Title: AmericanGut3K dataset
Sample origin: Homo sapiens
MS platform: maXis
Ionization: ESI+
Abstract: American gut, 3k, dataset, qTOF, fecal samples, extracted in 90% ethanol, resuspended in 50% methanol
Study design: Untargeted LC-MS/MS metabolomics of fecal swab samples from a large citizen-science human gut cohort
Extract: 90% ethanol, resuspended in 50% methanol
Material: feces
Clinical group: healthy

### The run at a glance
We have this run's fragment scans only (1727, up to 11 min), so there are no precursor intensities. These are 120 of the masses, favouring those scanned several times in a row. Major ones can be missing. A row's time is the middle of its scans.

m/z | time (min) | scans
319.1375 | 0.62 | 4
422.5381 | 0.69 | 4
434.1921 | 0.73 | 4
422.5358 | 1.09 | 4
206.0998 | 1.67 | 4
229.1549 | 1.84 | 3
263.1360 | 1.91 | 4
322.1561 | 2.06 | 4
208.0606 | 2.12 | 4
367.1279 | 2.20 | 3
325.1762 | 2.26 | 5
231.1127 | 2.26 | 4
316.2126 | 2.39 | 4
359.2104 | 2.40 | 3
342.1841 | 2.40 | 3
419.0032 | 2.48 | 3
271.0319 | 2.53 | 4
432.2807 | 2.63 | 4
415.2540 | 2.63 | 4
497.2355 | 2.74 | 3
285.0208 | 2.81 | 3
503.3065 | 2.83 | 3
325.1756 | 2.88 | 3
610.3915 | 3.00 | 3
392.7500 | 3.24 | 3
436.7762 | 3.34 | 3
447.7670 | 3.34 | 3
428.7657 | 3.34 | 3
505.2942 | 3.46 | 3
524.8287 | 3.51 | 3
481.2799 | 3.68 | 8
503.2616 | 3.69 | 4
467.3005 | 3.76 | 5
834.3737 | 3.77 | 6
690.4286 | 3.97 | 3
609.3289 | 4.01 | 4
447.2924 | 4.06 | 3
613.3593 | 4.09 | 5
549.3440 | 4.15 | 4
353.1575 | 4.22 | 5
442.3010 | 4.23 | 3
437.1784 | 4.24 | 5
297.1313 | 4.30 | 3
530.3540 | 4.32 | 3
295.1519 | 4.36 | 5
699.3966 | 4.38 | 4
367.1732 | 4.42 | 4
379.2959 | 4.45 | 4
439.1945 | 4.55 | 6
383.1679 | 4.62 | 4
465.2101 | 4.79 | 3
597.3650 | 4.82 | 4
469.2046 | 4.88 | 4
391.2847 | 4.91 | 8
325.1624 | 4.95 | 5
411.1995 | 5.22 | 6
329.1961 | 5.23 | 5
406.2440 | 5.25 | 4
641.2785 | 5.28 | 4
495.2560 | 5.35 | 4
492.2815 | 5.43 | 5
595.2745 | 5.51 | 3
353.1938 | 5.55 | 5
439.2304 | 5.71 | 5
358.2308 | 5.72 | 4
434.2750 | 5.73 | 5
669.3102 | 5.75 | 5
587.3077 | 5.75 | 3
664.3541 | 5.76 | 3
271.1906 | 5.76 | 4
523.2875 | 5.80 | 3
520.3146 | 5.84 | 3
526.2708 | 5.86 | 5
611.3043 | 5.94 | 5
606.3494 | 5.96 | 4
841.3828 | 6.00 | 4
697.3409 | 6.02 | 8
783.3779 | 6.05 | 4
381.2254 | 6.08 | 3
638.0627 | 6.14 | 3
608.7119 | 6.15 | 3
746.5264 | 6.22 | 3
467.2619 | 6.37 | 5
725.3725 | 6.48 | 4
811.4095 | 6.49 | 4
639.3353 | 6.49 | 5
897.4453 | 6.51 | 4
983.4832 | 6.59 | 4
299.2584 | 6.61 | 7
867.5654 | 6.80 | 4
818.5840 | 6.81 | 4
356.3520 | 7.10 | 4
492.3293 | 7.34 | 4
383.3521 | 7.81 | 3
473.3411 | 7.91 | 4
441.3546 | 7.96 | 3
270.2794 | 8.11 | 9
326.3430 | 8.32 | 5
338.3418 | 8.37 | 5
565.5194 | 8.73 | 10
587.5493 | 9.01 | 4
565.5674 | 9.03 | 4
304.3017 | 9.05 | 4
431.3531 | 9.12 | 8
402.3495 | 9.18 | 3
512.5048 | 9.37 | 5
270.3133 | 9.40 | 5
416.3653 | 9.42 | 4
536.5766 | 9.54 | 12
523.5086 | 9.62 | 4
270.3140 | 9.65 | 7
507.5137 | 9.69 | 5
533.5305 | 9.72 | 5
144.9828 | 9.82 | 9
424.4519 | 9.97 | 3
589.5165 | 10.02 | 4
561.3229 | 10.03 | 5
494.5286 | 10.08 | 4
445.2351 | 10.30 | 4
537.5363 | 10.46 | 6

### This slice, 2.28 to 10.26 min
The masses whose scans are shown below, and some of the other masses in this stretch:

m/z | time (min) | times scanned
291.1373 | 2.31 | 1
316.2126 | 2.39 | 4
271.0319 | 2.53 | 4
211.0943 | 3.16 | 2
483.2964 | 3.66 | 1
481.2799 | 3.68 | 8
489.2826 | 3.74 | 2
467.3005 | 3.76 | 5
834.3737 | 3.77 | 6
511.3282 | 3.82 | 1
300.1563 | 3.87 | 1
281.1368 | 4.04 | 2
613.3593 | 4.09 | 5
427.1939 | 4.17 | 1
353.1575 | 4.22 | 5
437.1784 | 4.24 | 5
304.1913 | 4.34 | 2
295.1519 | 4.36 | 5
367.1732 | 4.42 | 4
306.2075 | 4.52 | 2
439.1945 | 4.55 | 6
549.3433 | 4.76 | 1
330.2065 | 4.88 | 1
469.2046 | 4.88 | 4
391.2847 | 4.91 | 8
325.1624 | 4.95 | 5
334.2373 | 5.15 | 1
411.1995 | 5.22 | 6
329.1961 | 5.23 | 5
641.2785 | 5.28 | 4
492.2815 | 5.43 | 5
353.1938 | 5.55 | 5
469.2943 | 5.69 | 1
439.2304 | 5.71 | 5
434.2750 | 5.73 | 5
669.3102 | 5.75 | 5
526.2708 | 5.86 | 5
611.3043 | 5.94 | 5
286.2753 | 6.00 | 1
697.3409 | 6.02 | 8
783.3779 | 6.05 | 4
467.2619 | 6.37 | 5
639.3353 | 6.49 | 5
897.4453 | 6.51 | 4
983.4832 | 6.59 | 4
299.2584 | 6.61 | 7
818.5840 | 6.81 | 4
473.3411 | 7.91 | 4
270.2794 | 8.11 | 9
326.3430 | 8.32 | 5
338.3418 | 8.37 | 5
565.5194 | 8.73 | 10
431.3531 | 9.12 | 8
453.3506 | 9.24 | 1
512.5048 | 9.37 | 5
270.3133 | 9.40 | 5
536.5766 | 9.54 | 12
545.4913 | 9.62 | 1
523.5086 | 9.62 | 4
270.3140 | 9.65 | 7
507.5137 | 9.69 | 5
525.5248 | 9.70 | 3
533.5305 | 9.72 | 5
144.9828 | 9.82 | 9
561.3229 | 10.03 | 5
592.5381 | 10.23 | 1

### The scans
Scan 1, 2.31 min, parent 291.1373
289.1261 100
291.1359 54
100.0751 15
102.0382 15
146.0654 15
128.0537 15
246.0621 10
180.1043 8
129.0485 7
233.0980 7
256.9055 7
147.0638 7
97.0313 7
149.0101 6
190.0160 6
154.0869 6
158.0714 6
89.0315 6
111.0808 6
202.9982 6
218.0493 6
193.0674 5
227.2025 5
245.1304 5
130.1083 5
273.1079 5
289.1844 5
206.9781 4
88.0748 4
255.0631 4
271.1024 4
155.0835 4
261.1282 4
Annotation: Fragments with one fitting formula: 154.0869 C8H12NO2+, 111.0808 C7H11O+.

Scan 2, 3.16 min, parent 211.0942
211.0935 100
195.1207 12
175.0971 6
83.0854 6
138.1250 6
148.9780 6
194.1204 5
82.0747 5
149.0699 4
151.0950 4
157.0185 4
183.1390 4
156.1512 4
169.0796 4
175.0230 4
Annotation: Ion formula C9H16NaO4+; adduct and structure open. This ion alone may not settle the call.

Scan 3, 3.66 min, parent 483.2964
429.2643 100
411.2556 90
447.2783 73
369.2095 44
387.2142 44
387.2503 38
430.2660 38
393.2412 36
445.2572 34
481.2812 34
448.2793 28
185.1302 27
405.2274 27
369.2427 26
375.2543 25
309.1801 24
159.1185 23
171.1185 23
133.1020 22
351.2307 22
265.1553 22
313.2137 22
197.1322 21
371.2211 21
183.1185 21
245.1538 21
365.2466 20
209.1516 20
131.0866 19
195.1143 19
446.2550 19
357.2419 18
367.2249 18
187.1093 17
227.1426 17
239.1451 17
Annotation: Ion formula probably C26H43O8+.

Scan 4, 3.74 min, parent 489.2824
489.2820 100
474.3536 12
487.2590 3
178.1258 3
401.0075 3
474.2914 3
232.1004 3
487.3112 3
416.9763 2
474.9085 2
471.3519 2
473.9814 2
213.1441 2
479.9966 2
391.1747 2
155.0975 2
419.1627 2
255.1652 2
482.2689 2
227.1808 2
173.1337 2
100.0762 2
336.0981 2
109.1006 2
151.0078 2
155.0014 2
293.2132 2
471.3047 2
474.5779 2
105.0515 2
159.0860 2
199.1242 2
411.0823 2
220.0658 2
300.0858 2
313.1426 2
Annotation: Ion formula C26H42NaO7+; adduct and structure open. This ion alone may not settle the call.

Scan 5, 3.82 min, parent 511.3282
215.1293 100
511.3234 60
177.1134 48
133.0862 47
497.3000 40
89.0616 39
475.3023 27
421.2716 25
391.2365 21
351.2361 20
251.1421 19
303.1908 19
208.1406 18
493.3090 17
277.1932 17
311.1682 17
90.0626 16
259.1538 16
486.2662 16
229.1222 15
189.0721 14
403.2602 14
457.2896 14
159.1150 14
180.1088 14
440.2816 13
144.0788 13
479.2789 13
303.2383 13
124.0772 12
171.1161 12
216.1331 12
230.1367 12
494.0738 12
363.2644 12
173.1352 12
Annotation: Ion formula probably C28H47O8+. This scan alone may not settle the call.

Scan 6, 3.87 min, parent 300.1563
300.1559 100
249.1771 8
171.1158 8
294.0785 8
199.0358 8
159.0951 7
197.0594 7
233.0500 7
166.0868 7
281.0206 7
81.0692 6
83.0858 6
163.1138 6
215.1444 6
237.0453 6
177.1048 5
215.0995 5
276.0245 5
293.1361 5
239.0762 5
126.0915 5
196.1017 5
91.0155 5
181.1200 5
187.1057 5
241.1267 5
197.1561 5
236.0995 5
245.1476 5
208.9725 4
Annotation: Ion formula probably C16H23NNaO3+. This ion alone may not settle the call.

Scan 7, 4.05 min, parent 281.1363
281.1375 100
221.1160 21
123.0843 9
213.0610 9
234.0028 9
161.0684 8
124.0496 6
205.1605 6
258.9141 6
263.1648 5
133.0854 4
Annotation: Neutral losses: C2H4O2 to 221.1160. Fragments with one fitting formula: 124.0496 C5H6N3O+.

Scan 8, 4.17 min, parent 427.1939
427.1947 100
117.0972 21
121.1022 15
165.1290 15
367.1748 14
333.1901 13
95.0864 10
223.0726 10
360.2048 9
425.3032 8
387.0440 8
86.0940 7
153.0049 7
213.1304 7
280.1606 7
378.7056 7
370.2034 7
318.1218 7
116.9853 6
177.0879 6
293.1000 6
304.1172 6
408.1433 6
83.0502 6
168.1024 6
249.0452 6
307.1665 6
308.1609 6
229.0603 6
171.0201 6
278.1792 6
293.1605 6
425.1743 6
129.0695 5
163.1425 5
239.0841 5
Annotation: Fragments with one fitting formula: 168.1024 C9H14NO2+, 129.0695 C10H9+.

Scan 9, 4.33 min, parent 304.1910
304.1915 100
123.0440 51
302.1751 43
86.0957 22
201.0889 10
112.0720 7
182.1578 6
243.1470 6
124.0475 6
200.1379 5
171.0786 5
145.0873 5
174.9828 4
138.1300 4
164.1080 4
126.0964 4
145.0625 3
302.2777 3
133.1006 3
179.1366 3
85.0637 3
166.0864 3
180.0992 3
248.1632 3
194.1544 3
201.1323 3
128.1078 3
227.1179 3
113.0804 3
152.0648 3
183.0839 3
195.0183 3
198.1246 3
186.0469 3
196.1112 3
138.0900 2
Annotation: Ion formula C18H26NO3+; adduct and structure open.

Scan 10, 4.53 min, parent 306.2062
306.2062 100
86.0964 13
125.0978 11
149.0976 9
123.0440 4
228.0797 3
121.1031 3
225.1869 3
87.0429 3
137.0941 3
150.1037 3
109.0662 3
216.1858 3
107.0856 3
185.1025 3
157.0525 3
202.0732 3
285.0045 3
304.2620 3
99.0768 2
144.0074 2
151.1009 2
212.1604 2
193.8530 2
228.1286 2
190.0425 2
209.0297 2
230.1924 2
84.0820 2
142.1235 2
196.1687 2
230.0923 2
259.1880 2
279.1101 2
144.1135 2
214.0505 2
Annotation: Ion formula probably C18H28NO3+.

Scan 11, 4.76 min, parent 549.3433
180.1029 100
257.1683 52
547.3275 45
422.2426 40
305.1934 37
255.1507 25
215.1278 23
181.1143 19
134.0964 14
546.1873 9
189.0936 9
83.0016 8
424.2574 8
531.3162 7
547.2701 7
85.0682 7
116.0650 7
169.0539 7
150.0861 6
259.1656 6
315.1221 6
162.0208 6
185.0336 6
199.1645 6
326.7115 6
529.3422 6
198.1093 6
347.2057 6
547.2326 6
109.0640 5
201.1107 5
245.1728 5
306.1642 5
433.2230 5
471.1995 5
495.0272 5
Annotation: Fragments with one fitting formula: 134.0964 C9H12N+.

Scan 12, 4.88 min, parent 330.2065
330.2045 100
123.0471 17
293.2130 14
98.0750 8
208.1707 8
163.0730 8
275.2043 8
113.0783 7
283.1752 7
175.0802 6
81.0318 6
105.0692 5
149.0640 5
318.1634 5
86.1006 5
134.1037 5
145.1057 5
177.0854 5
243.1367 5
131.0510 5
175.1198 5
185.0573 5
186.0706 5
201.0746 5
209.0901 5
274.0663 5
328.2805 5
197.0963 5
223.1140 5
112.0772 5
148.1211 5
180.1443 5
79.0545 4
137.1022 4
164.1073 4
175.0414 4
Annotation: Ion formula probably C20H28NO3+.

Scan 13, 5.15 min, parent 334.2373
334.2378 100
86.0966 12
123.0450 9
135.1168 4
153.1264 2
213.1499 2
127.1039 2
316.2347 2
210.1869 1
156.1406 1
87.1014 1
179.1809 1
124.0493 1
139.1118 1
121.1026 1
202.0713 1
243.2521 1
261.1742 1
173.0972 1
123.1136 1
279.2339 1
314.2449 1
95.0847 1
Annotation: Ion formula C20H32NO3+; adduct and structure open. This scan alone may not settle the call.
Fragment ions: 86.0966 C5H12N+ | 95.0847 C7H11+ | 135.1168 C10H15+ | 139.1118 C9H15O+ | 153.1264 C10H17O+ | 213.1499 C15H19N+• | 334.2378 precursor

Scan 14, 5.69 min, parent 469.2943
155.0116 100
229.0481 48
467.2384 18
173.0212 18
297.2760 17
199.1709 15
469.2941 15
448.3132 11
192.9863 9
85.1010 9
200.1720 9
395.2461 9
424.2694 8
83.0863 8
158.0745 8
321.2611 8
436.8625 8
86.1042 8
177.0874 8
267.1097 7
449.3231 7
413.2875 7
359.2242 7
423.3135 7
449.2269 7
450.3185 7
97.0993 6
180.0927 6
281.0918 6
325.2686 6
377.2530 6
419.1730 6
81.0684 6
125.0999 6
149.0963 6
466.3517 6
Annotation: Ion formula probably C22H46O8P+. This scan alone may not settle the call.

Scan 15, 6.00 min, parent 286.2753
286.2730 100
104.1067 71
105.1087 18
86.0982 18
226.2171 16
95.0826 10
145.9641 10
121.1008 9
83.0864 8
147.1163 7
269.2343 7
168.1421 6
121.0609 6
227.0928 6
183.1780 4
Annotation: Tentative formulas, best first: C17H36NO2+, score 0.28. Fragments with one fitting formula: 104.1067 C5H14NO+, 83.0864 C6H11+. Often a marker: 104.1067 (choline); isomers are possible.

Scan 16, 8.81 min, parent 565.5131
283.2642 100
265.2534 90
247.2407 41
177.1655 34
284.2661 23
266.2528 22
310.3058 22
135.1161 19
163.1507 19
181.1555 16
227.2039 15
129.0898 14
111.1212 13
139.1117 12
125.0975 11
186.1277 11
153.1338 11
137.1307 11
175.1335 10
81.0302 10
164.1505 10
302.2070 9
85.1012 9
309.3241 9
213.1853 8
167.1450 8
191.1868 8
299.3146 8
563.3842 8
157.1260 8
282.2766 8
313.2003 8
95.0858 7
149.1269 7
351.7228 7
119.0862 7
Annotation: Fragments with one fitting formula: 139.1117 C9H15O+, 135.1161 C10H15+, 119.0862 C9H11+, 95.0858 C7H11+, 85.1012 C6H13+.

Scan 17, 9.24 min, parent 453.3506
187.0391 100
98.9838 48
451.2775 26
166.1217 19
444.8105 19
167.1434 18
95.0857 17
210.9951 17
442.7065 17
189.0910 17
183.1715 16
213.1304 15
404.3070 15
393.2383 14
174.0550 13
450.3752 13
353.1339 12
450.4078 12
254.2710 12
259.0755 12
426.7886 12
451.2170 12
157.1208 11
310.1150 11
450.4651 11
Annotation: Fragments with one fitting formula: 167.1434 C11H19O+, 95.0857 C7H11+.

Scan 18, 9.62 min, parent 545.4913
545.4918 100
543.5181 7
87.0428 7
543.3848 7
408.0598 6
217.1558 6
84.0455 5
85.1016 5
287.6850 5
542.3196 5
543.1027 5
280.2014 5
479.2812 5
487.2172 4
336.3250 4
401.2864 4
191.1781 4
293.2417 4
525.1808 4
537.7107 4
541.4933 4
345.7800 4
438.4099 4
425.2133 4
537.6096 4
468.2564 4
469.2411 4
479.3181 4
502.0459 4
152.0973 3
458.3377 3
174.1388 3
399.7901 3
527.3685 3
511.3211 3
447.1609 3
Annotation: Ion formula probably C34H66NaO3+. This ion alone may not settle the call.

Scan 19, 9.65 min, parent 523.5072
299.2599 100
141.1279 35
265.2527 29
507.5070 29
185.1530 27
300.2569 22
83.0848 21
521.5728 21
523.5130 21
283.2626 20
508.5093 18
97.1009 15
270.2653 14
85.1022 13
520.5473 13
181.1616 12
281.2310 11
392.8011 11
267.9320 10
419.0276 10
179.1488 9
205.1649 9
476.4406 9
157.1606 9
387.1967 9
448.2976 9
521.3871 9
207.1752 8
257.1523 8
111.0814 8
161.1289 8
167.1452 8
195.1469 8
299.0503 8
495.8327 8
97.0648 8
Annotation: Ion formula probably C34H67O3+.

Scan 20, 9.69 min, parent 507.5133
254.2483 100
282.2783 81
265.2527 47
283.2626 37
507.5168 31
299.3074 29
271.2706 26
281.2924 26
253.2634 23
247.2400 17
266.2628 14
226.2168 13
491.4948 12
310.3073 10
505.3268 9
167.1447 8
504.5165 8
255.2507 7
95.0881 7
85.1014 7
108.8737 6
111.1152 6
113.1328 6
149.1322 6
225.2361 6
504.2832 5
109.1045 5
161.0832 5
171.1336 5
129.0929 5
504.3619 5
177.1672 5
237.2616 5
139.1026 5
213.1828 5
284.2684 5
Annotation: Ion formula probably C34H67O2+. Some main peaks are unassigned, so the spectrum may be mixed.

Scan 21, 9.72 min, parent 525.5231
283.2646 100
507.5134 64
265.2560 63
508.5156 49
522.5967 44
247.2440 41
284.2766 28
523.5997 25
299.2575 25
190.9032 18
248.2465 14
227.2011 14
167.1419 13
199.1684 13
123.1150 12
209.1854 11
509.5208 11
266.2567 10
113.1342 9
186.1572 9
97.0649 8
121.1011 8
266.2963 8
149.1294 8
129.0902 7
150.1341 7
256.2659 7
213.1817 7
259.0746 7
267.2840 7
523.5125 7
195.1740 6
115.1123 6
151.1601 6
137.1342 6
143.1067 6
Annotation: Ion formula probably C34H69O3+. This scan alone may not settle the call. Some main peaks are unassigned, so the spectrum may be mixed.

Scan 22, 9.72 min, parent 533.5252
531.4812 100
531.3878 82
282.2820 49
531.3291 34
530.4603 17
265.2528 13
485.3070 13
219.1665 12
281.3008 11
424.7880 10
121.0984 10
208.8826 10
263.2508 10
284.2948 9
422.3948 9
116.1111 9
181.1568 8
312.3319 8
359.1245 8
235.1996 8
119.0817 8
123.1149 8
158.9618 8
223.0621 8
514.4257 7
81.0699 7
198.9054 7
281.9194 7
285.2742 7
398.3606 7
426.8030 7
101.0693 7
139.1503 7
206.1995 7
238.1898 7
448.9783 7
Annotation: Ion formula probably C36H69O2+. This scan alone may not settle the call. Some main peaks are unassigned, so the spectrum may be mixed.

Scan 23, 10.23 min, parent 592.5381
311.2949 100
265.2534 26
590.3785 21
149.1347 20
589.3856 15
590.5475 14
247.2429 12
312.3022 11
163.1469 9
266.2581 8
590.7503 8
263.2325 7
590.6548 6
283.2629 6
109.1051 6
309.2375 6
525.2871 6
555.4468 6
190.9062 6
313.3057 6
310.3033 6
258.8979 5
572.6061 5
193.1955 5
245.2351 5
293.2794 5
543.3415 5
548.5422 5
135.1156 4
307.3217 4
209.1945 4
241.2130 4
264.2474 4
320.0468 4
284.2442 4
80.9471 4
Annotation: Ion formula probably C38H71O4+. The selected precursor is its M+1 isotope peak.

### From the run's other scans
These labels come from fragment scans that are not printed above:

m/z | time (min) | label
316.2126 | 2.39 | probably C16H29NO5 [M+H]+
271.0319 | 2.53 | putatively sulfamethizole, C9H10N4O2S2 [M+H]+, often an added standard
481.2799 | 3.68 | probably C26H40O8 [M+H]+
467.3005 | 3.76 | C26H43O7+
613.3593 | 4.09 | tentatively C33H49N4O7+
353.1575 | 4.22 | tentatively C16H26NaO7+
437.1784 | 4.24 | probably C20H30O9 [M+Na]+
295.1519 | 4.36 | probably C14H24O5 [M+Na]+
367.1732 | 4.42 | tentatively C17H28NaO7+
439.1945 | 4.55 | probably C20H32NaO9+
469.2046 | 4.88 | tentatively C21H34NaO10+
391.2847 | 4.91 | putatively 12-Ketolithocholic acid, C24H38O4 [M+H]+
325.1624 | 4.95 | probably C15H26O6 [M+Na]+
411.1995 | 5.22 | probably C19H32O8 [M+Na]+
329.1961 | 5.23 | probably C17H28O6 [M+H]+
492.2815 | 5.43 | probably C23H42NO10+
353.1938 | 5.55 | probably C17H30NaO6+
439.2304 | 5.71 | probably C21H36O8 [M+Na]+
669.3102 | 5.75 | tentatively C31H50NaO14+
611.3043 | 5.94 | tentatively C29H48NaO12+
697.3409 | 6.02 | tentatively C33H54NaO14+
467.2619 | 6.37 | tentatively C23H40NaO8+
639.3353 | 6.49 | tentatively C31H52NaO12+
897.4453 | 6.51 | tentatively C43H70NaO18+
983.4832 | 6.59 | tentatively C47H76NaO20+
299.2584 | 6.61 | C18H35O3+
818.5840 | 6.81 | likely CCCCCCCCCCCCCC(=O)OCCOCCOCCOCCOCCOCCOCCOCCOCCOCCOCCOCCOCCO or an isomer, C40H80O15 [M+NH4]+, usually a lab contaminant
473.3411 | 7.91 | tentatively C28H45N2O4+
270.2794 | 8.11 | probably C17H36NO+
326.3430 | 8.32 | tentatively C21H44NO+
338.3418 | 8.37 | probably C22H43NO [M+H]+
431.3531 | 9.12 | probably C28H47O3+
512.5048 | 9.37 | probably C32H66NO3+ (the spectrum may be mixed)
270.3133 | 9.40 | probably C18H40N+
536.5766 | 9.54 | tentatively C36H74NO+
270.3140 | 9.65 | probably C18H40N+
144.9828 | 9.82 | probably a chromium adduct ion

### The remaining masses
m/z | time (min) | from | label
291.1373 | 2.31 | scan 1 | no label
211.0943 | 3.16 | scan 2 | probably C9H16NaO4+
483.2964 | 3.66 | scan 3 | tentatively C26H43O8+
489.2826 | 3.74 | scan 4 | probably C26H42NaO7+
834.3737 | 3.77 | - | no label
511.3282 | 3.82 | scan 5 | tentatively C28H47O8+
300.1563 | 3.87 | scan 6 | tentatively C16H23NNaO3+
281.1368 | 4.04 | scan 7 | no label
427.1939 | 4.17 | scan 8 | no label
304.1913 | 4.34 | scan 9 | probably C18H26NO3+
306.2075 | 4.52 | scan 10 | tentatively C18H28NO3+
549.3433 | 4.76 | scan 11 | no label
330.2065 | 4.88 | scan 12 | tentatively C20H28NO3+
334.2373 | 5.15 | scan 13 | probably C20H32NO3+
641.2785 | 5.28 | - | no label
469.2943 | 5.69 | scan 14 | tentatively C22H46O8P+
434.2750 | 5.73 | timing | probably [M+NH4]+ of the molecule that gives 439.2304 (C21H36O8)
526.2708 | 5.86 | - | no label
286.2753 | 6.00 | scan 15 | no label
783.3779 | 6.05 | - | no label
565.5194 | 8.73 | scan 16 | no label
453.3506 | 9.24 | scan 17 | no label
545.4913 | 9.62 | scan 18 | tentatively C34H66NaO3+
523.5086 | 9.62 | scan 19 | tentatively C34H67O3+
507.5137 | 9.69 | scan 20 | tentatively C34H67O2+ (the spectrum may be mixed)
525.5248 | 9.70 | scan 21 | tentatively C34H69O3+ (the spectrum may be mixed)
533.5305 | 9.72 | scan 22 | tentatively C36H69O2+ (the spectrum may be mixed)
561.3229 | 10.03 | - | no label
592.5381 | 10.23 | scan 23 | perhaps an isotope peak of C38H71O4+

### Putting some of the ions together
- At 5.71 min, 2 masses probably come from one molecule, C21H36O8: 439.2304 [M+Na]+ and 434.2750 [M+NH4]+.